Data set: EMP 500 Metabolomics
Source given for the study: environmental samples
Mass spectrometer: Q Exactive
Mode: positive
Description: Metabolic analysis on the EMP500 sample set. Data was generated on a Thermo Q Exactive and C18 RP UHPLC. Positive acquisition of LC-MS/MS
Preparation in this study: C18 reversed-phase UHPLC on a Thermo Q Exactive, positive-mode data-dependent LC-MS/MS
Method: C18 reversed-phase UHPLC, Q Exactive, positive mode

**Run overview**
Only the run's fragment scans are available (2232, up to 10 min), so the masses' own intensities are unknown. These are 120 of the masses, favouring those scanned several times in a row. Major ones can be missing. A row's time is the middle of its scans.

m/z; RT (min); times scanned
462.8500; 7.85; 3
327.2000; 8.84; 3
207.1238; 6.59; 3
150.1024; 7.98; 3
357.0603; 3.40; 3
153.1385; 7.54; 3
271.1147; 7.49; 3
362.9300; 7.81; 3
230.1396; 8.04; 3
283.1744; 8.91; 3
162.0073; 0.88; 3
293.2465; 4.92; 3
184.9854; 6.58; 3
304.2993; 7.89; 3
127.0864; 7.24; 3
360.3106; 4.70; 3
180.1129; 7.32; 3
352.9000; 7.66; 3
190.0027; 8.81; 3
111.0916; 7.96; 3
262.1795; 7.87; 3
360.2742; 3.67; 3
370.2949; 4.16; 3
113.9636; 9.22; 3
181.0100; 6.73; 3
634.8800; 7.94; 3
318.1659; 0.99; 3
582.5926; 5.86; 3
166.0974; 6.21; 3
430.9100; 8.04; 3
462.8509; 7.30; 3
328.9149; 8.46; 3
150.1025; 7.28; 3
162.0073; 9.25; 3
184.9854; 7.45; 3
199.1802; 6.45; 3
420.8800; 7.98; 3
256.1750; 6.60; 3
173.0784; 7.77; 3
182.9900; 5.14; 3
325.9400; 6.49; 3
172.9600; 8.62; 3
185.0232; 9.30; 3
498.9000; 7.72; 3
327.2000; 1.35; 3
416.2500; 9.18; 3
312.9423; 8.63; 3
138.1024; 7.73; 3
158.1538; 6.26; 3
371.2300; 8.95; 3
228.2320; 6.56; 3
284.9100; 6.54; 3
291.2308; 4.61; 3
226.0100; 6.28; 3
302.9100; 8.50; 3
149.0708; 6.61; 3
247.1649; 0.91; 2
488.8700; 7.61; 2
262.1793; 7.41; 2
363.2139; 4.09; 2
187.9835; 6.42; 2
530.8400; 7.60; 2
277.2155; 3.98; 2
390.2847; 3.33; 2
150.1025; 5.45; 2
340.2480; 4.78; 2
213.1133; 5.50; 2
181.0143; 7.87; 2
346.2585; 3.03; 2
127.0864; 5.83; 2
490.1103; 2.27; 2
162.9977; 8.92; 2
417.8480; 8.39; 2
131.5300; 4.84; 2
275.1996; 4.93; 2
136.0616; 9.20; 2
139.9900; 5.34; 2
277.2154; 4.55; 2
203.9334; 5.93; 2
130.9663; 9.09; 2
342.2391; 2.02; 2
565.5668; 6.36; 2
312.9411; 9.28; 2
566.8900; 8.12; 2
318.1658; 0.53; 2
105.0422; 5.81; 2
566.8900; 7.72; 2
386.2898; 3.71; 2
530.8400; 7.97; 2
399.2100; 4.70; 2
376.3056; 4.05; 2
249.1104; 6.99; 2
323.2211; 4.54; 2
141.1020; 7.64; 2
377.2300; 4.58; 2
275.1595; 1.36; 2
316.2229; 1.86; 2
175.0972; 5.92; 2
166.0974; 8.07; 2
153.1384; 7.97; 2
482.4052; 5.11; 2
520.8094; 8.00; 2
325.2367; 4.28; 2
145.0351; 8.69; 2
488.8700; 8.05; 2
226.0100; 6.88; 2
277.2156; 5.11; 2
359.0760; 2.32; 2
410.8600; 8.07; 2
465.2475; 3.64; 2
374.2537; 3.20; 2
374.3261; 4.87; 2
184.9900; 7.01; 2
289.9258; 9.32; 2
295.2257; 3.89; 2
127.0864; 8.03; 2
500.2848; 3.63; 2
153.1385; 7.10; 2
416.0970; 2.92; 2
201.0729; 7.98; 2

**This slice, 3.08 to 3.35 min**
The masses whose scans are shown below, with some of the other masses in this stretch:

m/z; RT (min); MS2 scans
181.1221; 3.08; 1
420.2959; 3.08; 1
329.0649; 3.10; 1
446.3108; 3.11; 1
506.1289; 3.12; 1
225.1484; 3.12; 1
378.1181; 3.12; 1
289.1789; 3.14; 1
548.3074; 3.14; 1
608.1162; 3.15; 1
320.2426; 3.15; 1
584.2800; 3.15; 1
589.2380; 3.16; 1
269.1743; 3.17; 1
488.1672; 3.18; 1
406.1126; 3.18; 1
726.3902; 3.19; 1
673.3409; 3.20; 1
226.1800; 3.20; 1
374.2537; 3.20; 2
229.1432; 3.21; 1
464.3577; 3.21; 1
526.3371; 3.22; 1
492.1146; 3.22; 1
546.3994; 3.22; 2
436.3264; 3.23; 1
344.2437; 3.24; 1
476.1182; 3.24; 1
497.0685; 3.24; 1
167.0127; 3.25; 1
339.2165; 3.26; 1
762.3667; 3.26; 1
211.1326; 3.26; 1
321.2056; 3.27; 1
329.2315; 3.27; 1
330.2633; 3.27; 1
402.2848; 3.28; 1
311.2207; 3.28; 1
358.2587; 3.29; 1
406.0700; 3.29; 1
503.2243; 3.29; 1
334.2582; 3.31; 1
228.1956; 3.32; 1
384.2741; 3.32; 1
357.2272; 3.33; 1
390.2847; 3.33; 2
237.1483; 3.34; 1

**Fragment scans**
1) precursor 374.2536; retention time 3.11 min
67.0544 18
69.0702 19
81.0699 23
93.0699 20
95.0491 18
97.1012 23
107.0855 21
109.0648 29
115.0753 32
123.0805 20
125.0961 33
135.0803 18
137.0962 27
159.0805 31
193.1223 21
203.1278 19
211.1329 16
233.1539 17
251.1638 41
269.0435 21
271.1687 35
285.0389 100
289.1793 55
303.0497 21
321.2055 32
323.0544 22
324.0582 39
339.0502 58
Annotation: C19H36NO6+; most likely C19H32O6 as [M+NH4]+. No structure assigned. Likely class: Fatty Acyls.
Peak formulas, by exact mass:
  67.0544: C5H7+
  69.0702: C5H9+
  81.0699: C6H9+
  93.0699: C7H9+
  95.0491: C6H7O+
  97.1012: C7H13+
  107.0855: C8H11+
  109.0648: C7H9O+
  115.0753: C6H11O2+
  123.0805: C8H11O+
  125.0961: C8H13O+
  135.0803: C9H11O+
  137.0962: C9H13O+
  159.0805: C11H11O+
  193.1223: C12H17O2+
  203.1278: C10H19O4+ (loss of C9H17NO2)
  211.1329: C12H19O3+ (loss of C7H17NO3)
  271.1687: C18H23O2+
  289.1793: C18H25O3+
  321.2055: C19H29O4+ (loss of 2 H2O + NH3)

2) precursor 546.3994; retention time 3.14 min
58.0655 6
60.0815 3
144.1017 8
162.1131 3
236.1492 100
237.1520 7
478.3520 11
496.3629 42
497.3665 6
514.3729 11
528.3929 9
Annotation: Neutral losses: CH4O to 514.3729. Tentative formulas, best first: C29H56NO8+ 0.52. Under C29H56NO8+: assigned product ions: 528.3929 C29H54NO7+, 514.3729 C28H52NO7+, 496.3629 C28H50NO6+, 478.3520 C28H48NO5+, 236.1492 C10H22NO5+. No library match.

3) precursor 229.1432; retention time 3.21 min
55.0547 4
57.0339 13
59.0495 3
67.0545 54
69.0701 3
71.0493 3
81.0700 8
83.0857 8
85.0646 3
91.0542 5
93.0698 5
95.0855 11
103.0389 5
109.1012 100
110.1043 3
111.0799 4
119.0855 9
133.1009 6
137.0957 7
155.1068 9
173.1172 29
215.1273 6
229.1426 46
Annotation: C12H21O4+; most likely C12H20O4 as [M+H]+. No structure assigned.
Peak formulas, by exact mass:
  57.0339: C3H5O+ (loss of C9H16O3)
  67.0545: C5H7+ (loss of C7H14O4)
  81.0700: C6H9+ (loss of C6H12O4)
  83.0857: C6H11+ (loss of C6H10O4)
  91.0542: C7H7+
  93.0698: C7H9+ (loss of C5H12O4)
  95.0855: C7H11+ (loss of C5H10O4)
  103.0389: C4H7O3+ (loss of C8H14O)
  109.1012: C8H13+ (loss of C4H8O4)
  111.0799: C7H11O+ (loss of C5H10O3)
  119.0855: C9H11+
  133.1009: C10H13+
  137.0957: C9H13O+ (loss of C3H8O3)
  155.1068: C9H15O2+ (loss of C3H6O2)
  173.1172: C9H17O3+ (loss of C3H4O)
  215.1273: C11H19O4+ (loss of CH2)
  229.1426: C12H21O4+ precursor

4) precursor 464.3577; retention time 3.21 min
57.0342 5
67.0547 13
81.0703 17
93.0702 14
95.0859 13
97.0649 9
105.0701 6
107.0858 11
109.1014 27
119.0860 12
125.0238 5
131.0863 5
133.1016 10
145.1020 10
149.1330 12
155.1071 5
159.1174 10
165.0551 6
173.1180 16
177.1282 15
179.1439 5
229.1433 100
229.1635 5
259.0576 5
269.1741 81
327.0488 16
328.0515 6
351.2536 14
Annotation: Fragments with one fitting formula: 173.1180 C9H17O3+, 159.1174 C12H15+, 149.1330 C11H17+, 145.1020 C11H13+, 133.1016 C10H13+, 119.0860 C9H11+, 109.1014 C8H13+, 107.0858 C8H11+, 105.0701 C8H9+, 95.0859 C7H11+, 93.0702 C7H9+, 81.0703 C6H9+, 67.0547 C5H7+. Tentative formulas, best first: C24H50NO7+ 0.44. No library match.

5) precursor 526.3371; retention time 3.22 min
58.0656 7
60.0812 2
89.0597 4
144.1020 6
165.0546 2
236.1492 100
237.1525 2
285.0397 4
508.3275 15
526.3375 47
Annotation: C28H48NO8+; most likely C28H47NO8 as [M+H]+. No structure assigned.
Peak formulas, by exact mass:
  58.0656: C3H8N+
  144.1020: C7H14NO2+
  236.1492: C10H22NO5+
  508.3275: C28H46NO7+ (loss of H2O)
  526.3375: C28H48NO8+ precursor

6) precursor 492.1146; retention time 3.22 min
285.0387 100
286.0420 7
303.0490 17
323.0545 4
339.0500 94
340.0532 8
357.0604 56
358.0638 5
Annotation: [M+NH4]+ of C22H18O12; best candidate, uncertain: Succinprotocetraric acid, Cc1cc(O)c(C=O)c2c1C(=O)Oc1c(COC(=O)CCC(=O)O)c(O)c(C(=O)O)c(C)c1O2. Likely class: Depsides and depsidones.
Peak formulas, by exact mass:
  285.0387: C15H9O6+
  303.0490: C15H11O7+ (loss of C7H11NO5)
  339.0500: C18H11O7+ (loss of C4H11NO5)
  357.0604: C18H13O8+ (loss of C4H9NO4)
Chance of each structure for C22H18O12 [M+NH4]+:
  Succinprotocetraric acid, Cc1cc(O)c(C=O)c2c1C(=O)Oc1c(COC(=O)CCC(=O)O)c(O)c(C(=O)O)c(C)c1O2 0.55
  Cc1cc(O)c(C=O)c2c1C(=O)Oc1c(COCOC=CC(=O)O)c(O)c(C(=O)O)c(C)c1O2 0.12
  not listed 0.33

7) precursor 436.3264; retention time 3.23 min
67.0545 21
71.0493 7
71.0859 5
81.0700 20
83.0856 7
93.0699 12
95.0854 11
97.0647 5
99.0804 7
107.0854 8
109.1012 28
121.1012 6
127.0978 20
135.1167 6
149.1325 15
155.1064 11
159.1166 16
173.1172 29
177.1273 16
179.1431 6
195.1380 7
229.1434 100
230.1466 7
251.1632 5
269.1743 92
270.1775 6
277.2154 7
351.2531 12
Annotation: C22H46NO7+; most likely C22H42O7 as [M+NH4]+. No structure assigned.
Peak formulas, by exact mass:
  67.0545: C5H7+
  71.0493: C4H7O+
  71.0859: C5H11+
  81.0700: C6H9+
  83.0856: C6H11+
  93.0699: C7H9+
  95.0854: C7H11+
  97.0647: C6H9O+
  99.0804: C6H11O+
  107.0854: C8H11+
  109.1012: C8H13+
  121.1012: C9H13+
  135.1167: C10H15+
  149.1325: C11H17+
  155.1064: C9H15O2+
  159.1166: C12H15+
  173.1172: C9H17O3+
  177.1273: C12H17O+
  179.1431: C12H19O+
  195.1380: C12H19O2+
  229.1434: C12H21O4+
  351.2531: C21H35O4+

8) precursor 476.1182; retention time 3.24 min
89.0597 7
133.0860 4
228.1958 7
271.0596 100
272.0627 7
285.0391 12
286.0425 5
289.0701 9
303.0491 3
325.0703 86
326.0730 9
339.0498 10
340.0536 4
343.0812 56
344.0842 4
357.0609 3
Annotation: Ion formula probably C22H22NO11+.
Peak formulas, by exact mass:
  89.0597: C4H9O2+
  271.0596: C15H11O5+
  285.0391: C15H9O6+ (loss of C7H13NO5)
  289.0701: C15H13O6+ (loss of C7H9NO5)
  325.0703: C18H13O6+ (loss of C4H9NO5)
  339.0498: C18H11O7+ (loss of C4H11NO4)
  343.0812: C18H15O7+ (loss of C4H7NO4)

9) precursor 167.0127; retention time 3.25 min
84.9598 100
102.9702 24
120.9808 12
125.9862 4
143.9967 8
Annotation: Likely inorganic or metal-containing ion.

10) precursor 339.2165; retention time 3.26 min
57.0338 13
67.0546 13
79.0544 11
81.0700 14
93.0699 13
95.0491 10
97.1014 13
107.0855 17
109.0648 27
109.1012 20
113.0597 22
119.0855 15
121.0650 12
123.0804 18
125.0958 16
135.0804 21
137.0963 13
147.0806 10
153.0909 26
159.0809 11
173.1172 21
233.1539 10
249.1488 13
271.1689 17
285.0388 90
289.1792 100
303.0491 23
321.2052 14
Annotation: Appears at about the same time as scan 1, and the two masses fit one molecule, C19H32O6, as [M+NH4]+ there and [M+H-H2O]+ here. That would make the ion C19H31O5+.
Peak formulas, by exact mass:
  57.0338: C3H5O+
  67.0546: C5H7+
  79.0544: C6H7+
  81.0700: C6H9+
  93.0699: C7H9+
  95.0491: C6H7O+
  97.1014: C7H13+
  107.0855: C8H11+
  109.0648: C7H9O+
  109.1012: C8H13+
  113.0597: C6H9O2+
  119.0855: C9H11+
  121.0650: C8H9O+
  123.0804: C8H11O+
  125.0958: C8H13O+
  135.0804: C9H11O+
  137.0963: C9H13O+
  147.0806: C10H11O+ (loss of C9H20O4)
  153.0909: C9H13O2+ (loss of C10H18O3)
  159.0809: C11H11O+
  173.1172: C9H17O3+ (loss of C10H14O2)
  233.1539: C15H21O2+ (loss of C4H10O3)
  249.1488: C15H21O3+ (loss of C4H10O2)
  271.1689: C18H23O2+
  289.1792: C18H25O3+
  321.2052: C19H29O4+ (loss of H2O)

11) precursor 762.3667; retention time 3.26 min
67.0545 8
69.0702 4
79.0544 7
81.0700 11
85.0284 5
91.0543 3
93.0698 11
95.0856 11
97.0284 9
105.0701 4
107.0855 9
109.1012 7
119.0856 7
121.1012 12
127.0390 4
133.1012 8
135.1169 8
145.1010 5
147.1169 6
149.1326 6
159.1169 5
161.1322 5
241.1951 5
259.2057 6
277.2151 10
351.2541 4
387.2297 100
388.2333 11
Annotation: Fragments with one fitting formula: 159.1169 C12H15+, 149.1326 C11H17+, 147.1169 C11H15+, 135.1169 C10H15+, 133.1012 C10H13+, 121.1012 C9H13+, 119.0856 C9H11+, 109.1012 C8H13+, 107.0855 C8H11+, 95.0856 C7H11+, 93.0698 C7H9+, 81.0700 C6H9+, 79.0544 C6H7+, 67.0545 C5H7+. No formula scored well. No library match.

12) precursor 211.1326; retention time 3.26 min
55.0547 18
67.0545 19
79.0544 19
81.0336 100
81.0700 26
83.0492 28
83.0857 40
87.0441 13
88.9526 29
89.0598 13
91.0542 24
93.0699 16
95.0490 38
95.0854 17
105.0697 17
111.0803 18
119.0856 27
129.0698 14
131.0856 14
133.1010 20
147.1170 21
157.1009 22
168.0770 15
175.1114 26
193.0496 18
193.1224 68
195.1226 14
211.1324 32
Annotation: The ion is C12H19O3+.
Peak formulas, by exact mass:
  55.0547: C4H7+ (loss of C8H12O3)
  67.0545: C5H7+ (loss of C7H12O3)
  79.0544: C6H7+ (loss of C6H12O3)
  81.0336: C5H5O+ (loss of C7H14O2)
  81.0700: C6H9+ (loss of C6H10O3)
  83.0492: C5H7O+ (loss of C7H12O2)
  83.0857: C6H11+ (loss of C6H8O3)
  87.0441: C4H7O2+ (loss of C8H12O)
  91.0542: C7H7+ (loss of C5H12O3)
  93.0699: C7H9+ (loss of C5H10O3)
  95.0490: C6H7O+ (loss of C6H12O2)
  95.0854: C7H11+ (loss of C5H8O3)
  105.0697: C8H9+ (loss of C4H10O3)
  111.0803: C7H11O+ (loss of C5H8O2)
  119.0856: C9H11+ (loss of C3H8O3)
  129.0698: C10H9+
  131.0856: C10H11+
  133.1010: C10H13+ (loss of C2H6O3)
  147.1170: C11H15+ (loss of CH2O2 + H2O)
  157.1009: C12H13+ (loss of 3 H2O)
  168.0770: C9H12O3+•
  175.1114: C12H15O+ (loss of 2 H2O)
  193.1224: C12H17O2+ (loss of H2O)
  211.1324: C12H19O3+ precursor

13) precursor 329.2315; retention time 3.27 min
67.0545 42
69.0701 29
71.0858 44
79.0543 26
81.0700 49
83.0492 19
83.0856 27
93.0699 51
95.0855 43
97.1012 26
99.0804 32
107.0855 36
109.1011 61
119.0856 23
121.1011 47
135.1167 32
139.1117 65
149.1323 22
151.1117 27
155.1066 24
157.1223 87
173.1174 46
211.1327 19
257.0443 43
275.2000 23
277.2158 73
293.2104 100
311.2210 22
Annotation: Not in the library, but it fragments like FA 18:3;O offset by +34.0055 = +H2O2. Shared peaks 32, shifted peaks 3. So [M+H]+ of C18H32O5. The link is tentative.
Peak formulas, by exact mass:
  67.0545: C5H7+
  69.0701: C5H9+
  71.0858: C5H11+
  79.0543: C6H7+
  81.0700: C6H9+
  83.0492: C5H7O+
  83.0856: C6H11+
  93.0699: C7H9+
  95.0855: C7H11+
  97.1012: C7H13+
  99.0804: C6H11O+
  107.0855: C8H11+
  109.1011: C8H13+
  119.0856: C9H11+
  121.1011: C9H13+
  135.1167: C10H15+ (loss of C8H18O5)
  149.1323: C11H17+ (loss of C7H16O5)
  151.1117: C10H15O+ (loss of C8H18O4)
  155.1066: C9H15O2+ (loss of C9H18O3)
  157.1223: C9H17O2+ (loss of C9H16O3)
  311.2210: C18H31O4+ (loss of H2O)

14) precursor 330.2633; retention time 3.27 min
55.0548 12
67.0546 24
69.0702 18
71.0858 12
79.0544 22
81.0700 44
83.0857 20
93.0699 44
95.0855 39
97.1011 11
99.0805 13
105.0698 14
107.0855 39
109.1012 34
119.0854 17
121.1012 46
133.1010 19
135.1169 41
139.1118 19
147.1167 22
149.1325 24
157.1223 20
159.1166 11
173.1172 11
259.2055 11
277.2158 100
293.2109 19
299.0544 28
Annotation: C18H36NO4+; most likely C18H32O4 as [M+NH4]+. No structure assigned. Likely class: Fatty Acyls.
Peak formulas, by exact mass:
  55.0548: C4H7+
  67.0546: C5H7+
  69.0702: C5H9+
  71.0858: C5H11+
  79.0544: C6H7+
  81.0700: C6H9+
  83.0857: C6H11+
  93.0699: C7H9+
  95.0855: C7H11+
  97.1011: C7H13+
  99.0805: C6H11O+
  105.0698: C8H9+
  107.0855: C8H11+
  109.1012: C8H13+
  119.0854: C9H11+
  121.1012: C9H13+
  133.1010: C10H13+
  135.1169: C10H15+
  139.1118: C9H15O+ (loss of C9H21NO3)
  147.1167: C11H15+
  149.1325: C11H17+
  157.1223: C9H17O2+ (loss of C9H19NO2)
  159.1166: C12H15+
  173.1172: C9H17O3+ (loss of C9H19NO)
  259.2055: C18H27O+
  277.2158: C18H29O2+ (loss of 2 H2O + NH3)

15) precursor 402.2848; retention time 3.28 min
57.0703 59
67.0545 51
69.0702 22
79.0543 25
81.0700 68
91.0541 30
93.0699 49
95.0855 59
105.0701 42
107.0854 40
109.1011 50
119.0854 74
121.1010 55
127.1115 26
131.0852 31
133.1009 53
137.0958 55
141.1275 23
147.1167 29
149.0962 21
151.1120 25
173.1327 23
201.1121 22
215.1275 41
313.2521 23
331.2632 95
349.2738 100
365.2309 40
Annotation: C21H40NO6+; most likely C21H36O6 as [M+NH4]+. No structure assigned.
Peak formulas, by exact mass:
  57.0703: C4H9+
  67.0545: C5H7+
  69.0702: C5H9+
  79.0543: C6H7+
  81.0700: C6H9+
  91.0541: C7H7+
  93.0699: C7H9+
  95.0855: C7H11+
  105.0701: C8H9+
  107.0854: C8H11+
  109.1011: C8H13+
  119.0854: C9H11+
  121.1010: C9H13+
  127.1115: C8H15O+
  131.0852: C10H11+
  133.1009: C10H13+
  137.0958: C9H13O+
  141.1275: C9H17O+
  147.1167: C11H15+
  149.0962: C10H13O+
  151.1120: C10H15O+
  173.1327: C13H17+
  201.1121: C10H17O4+
  215.1275: C11H19O4+ (loss of C10H21NO2)

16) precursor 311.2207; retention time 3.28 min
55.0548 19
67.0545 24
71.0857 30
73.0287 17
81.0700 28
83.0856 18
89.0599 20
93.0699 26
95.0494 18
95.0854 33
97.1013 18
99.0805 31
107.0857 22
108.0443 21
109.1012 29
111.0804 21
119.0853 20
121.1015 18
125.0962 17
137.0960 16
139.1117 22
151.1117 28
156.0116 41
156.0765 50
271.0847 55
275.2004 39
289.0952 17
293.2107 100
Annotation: Appears at about the same time as scan 13, and together they fit one molecule, C18H32O5, as [M+H]+ there and [M+H-H2O]+ here. That would make the ion C18H31O4+.
Peak formulas, by exact mass:
  55.0548: C4H7+
  67.0545: C5H7+
  71.0857: C5H11+
  73.0287: C3H5O2+
  81.0700: C6H9+
  83.0856: C6H11+
  93.0699: C7H9+
  95.0494: C6H7O+
  95.0854: C7H11+
  97.1013: C7H13+
  99.0805: C6H11O+
  107.0857: C8H11+
  109.1012: C8H13+
  111.0804: C7H11O+
  119.0853: C9H11+ (loss of C9H20O4)
  121.1015: C9H13+ (loss of C9H18O4)
  125.0962: C8H13O+ (loss of C10H18O3)
  137.0960: C9H13O+ (loss of C9H18O3)
  139.1117: C9H15O+ (loss of C9H16O3)
  151.1117: C10H15O+ (loss of C8H16O3)
  275.2004: C18H27O2+ (loss of 2 H2O)
  293.2107: C18H29O3+ (loss of H2O)

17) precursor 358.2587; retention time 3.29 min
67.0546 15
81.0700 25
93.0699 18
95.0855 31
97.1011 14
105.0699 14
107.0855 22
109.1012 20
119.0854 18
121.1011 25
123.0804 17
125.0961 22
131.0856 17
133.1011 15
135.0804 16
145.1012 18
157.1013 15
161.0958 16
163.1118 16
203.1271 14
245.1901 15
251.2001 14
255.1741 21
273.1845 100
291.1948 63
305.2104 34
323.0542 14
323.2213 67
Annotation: C19H36NO5+; most likely C19H32O5 as [M+NH4]+. No structure assigned. Likely class: Fatty Acyls.
Peak formulas, by exact mass:
  67.0546: C5H7+
  81.0700: C6H9+
  93.0699: C7H9+
  95.0855: C7H11+
  97.1011: C7H13+
  105.0699: C8H9+
  107.0855: C8H11+
  109.1012: C8H13+
  119.0854: C9H11+
  121.1011: C9H13+
  123.0804: C8H11O+
  125.0961: C8H13O+
  131.0856: C10H11+
  133.1011: C10H13+
  135.0804: C9H11O+
  145.1012: C11H13+
  157.1013: C12H13+
  161.0958: C11H13O+
  163.1118: C11H15O+
  203.1271: C10H19O4+ (loss of C9H17NO)
  245.1901: C17H25O+
  251.2001: C16H27O2+ (loss of C3H9NO3)
  255.1741: C18H23O+
  273.1845: C18H25O2+
  291.1948: C18H27O3+
  305.2104: C19H29O3+ (loss of 2 H2O + NH3)
  323.2213: C19H31O4+ (loss of H2O + NH3)

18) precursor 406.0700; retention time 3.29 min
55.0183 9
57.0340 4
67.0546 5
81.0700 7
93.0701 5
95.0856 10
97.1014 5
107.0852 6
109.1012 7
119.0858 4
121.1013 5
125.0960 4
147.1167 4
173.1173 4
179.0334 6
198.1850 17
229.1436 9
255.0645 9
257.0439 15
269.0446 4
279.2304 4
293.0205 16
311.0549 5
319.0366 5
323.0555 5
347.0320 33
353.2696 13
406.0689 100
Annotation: Fragments with one fitting formula: 147.1167 C11H15+, 121.1013 C9H13+, 119.0858 C9H11+, 109.1012 C8H13+, 107.0852 C8H11+, 97.1014 C7H13+, 95.0856 C7H11+, 93.0701 C7H9+, 81.0700 C6H9+, 67.0546 C5H7+, 57.0340 C3H5O+, 55.0183 C3H3O+. No formula scored well. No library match.

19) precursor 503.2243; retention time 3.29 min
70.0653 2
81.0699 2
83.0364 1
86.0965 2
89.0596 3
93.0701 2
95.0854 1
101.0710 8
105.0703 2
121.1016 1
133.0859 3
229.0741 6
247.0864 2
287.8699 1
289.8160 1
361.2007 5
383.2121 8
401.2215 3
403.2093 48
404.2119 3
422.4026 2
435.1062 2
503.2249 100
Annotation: Fragments with one fitting formula: 101.0710 C4H9N2O+, 89.0596 C4H9O2+. No formula scored well. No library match.

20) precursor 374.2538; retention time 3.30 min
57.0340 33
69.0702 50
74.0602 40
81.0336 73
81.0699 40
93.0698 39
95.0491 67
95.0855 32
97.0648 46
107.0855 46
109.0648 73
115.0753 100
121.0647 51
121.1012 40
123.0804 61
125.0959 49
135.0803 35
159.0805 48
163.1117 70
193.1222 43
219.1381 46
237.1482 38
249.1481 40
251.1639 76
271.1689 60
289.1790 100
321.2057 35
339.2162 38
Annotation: The ion is C19H36NO6+. Likely class: Fatty Acyls.
Peak formulas, by exact mass:
  57.0340: C3H5O+
  69.0702: C5H9+
  81.0336: C5H5O+
  81.0699: C6H9+
  93.0698: C7H9+
  95.0491: C6H7O+
  95.0855: C7H11+
  97.0648: C6H9O+
  107.0855: C8H11+
  109.0648: C7H9O+
  115.0753: C6H11O2+
  121.0647: C8H9O+
  121.1012: C9H13+
  123.0804: C8H11O+
  125.0959: C8H13O+
  135.0803: C9H11O+
  159.0805: C11H11O+
  163.1117: C11H15O+
  193.1222: C12H17O2+
  271.1689: C18H23O2+
  289.1790: C18H25O3+
  321.2057: C19H29O4+ (loss of 2 H2O + NH3)
  339.2162: C19H31O5+ (loss of H2O + NH3)

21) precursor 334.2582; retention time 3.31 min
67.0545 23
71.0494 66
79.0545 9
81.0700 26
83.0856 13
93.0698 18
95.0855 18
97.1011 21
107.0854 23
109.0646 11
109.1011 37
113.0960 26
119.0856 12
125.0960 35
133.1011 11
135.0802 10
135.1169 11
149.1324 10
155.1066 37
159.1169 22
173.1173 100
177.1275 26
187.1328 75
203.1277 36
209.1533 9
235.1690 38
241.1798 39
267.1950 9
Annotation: C17H36NO5+; most likely C17H32O5 as [M+NH4]+. No structure assigned.
Peak formulas, by exact mass:
  67.0545: C5H7+
  71.0494: C4H7O+
  79.0545: C6H7+
  81.0700: C6H9+
  83.0856: C6H11+
  93.0698: C7H9+
  95.0855: C7H11+
  97.1011: C7H13+
  107.0854: C8H11+
  109.0646: C7H9O+
  109.1011: C8H13+
  113.0960: C7H13O+
  119.0856: C9H11+
  125.0960: C8H13O+
  133.1011: C10H13+
  135.0802: C9H11O+
  135.1169: C10H15+
  149.1324: C11H17+
  155.1066: C9H15O2+
  159.1169: C12H15+
  173.1173: C9H17O3+ (loss of C8H19NO2)
  177.1275: C12H17O+
  187.1328: C10H19O3+ (loss of C7H17NO2)
  203.1277: C10H19O4+ (loss of C7H17NO)
  235.1690: C15H23O2+
  241.1798: C14H25O3+
  267.1950: C16H27O3+

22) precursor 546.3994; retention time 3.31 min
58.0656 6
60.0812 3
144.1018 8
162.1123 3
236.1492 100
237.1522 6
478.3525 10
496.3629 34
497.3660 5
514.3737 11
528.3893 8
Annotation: Neutral losses: CH4O to 514.3737. Tentative formulas, best first: C29H56NO8+ 0.87. If right, neutral C29H55NO8, [M+H]+. Under C29H56NO8+: fragments: 528.3893 C29H54NO7+, 514.3737 C28H52NO7+, 496.3629 C28H50NO6+, 478.3525 C28H48NO5+, 236.1492 C10H22NO5+, 144.1018 C7H14NO2+, 58.0656 C3H8N+. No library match.

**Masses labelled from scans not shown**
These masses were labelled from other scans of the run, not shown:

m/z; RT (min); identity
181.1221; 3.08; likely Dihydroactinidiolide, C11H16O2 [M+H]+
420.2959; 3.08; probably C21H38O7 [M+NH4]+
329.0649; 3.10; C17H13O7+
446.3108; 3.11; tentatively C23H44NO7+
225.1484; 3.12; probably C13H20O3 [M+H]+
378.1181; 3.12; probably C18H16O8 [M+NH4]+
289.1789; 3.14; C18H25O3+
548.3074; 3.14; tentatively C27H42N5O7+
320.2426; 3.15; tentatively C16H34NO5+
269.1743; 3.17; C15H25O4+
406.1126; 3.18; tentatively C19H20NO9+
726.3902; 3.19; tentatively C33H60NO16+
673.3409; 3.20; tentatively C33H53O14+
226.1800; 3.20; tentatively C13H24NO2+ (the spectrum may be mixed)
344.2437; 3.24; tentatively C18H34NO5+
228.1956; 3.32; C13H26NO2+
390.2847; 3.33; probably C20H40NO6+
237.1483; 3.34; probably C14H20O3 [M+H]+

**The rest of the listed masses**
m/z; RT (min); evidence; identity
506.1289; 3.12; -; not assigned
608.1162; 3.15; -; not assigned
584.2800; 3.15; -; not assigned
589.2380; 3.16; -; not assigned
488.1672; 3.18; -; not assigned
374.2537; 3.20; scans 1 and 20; probably C19H32O6 [M+NH4]+
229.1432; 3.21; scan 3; probably C12H20O4 [M+H]+
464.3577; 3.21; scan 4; not assigned
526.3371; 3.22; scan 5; probably C28H47NO8 [M+H]+
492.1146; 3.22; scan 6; tentatively Succinprotocetraric acid, C22H18O12 [M+NH4]+
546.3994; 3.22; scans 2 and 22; not assigned
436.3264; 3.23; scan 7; probably C22H42O7 [M+NH4]+
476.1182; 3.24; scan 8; tentatively C22H22NO11+
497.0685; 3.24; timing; probably [M+Na]+ of the molecule that gives 492.1146 (tentatively Succinprotocetraric acid)
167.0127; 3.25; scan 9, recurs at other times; probably an inorganic or metal-containing ion (perhaps background, or a peak's tail)
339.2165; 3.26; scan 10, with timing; probably [M+H-H2O]+ of the molecule that gives 374.2537 (C19H32O6)
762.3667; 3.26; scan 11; not assigned
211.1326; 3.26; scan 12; C12H19O3+
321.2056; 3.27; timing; probably [M+H-2H2O]+ of the molecule that gives 374.2537 (C19H32O6)
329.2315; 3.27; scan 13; probably C18H32O5 [M+H]+
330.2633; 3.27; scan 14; probably C18H32O4 [M+NH4]+
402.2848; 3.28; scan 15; probably C21H36O6 [M+NH4]+
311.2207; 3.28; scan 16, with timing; probably [M+H-H2O]+ of the molecule that gives 329.2315 (C18H32O5)
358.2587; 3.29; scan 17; probably C19H32O5 [M+NH4]+
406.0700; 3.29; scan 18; not assigned
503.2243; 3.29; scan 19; not assigned
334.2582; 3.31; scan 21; probably C17H32O5 [M+NH4]+
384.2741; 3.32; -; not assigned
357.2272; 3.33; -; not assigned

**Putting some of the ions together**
- At 3.20 min, 3 masses probably come from one molecule, C19H32O6: 374.2537 [M+NH4]+, 339.2165 [M+H-H2O]+ and 321.2056 [M+H-2H2O]+.
- At 3.22 min, 2 masses probably come from one molecule, tentatively Succinprotocetraric acid (C22H18O12): 492.1146 [M+NH4]+ and 497.0685 [M+Na]+.
- At 3.27 min, 2 masses probably come from one molecule, C18H32O5: 329.2315 [M+H]+ and 311.2207 [M+H-H2O]+.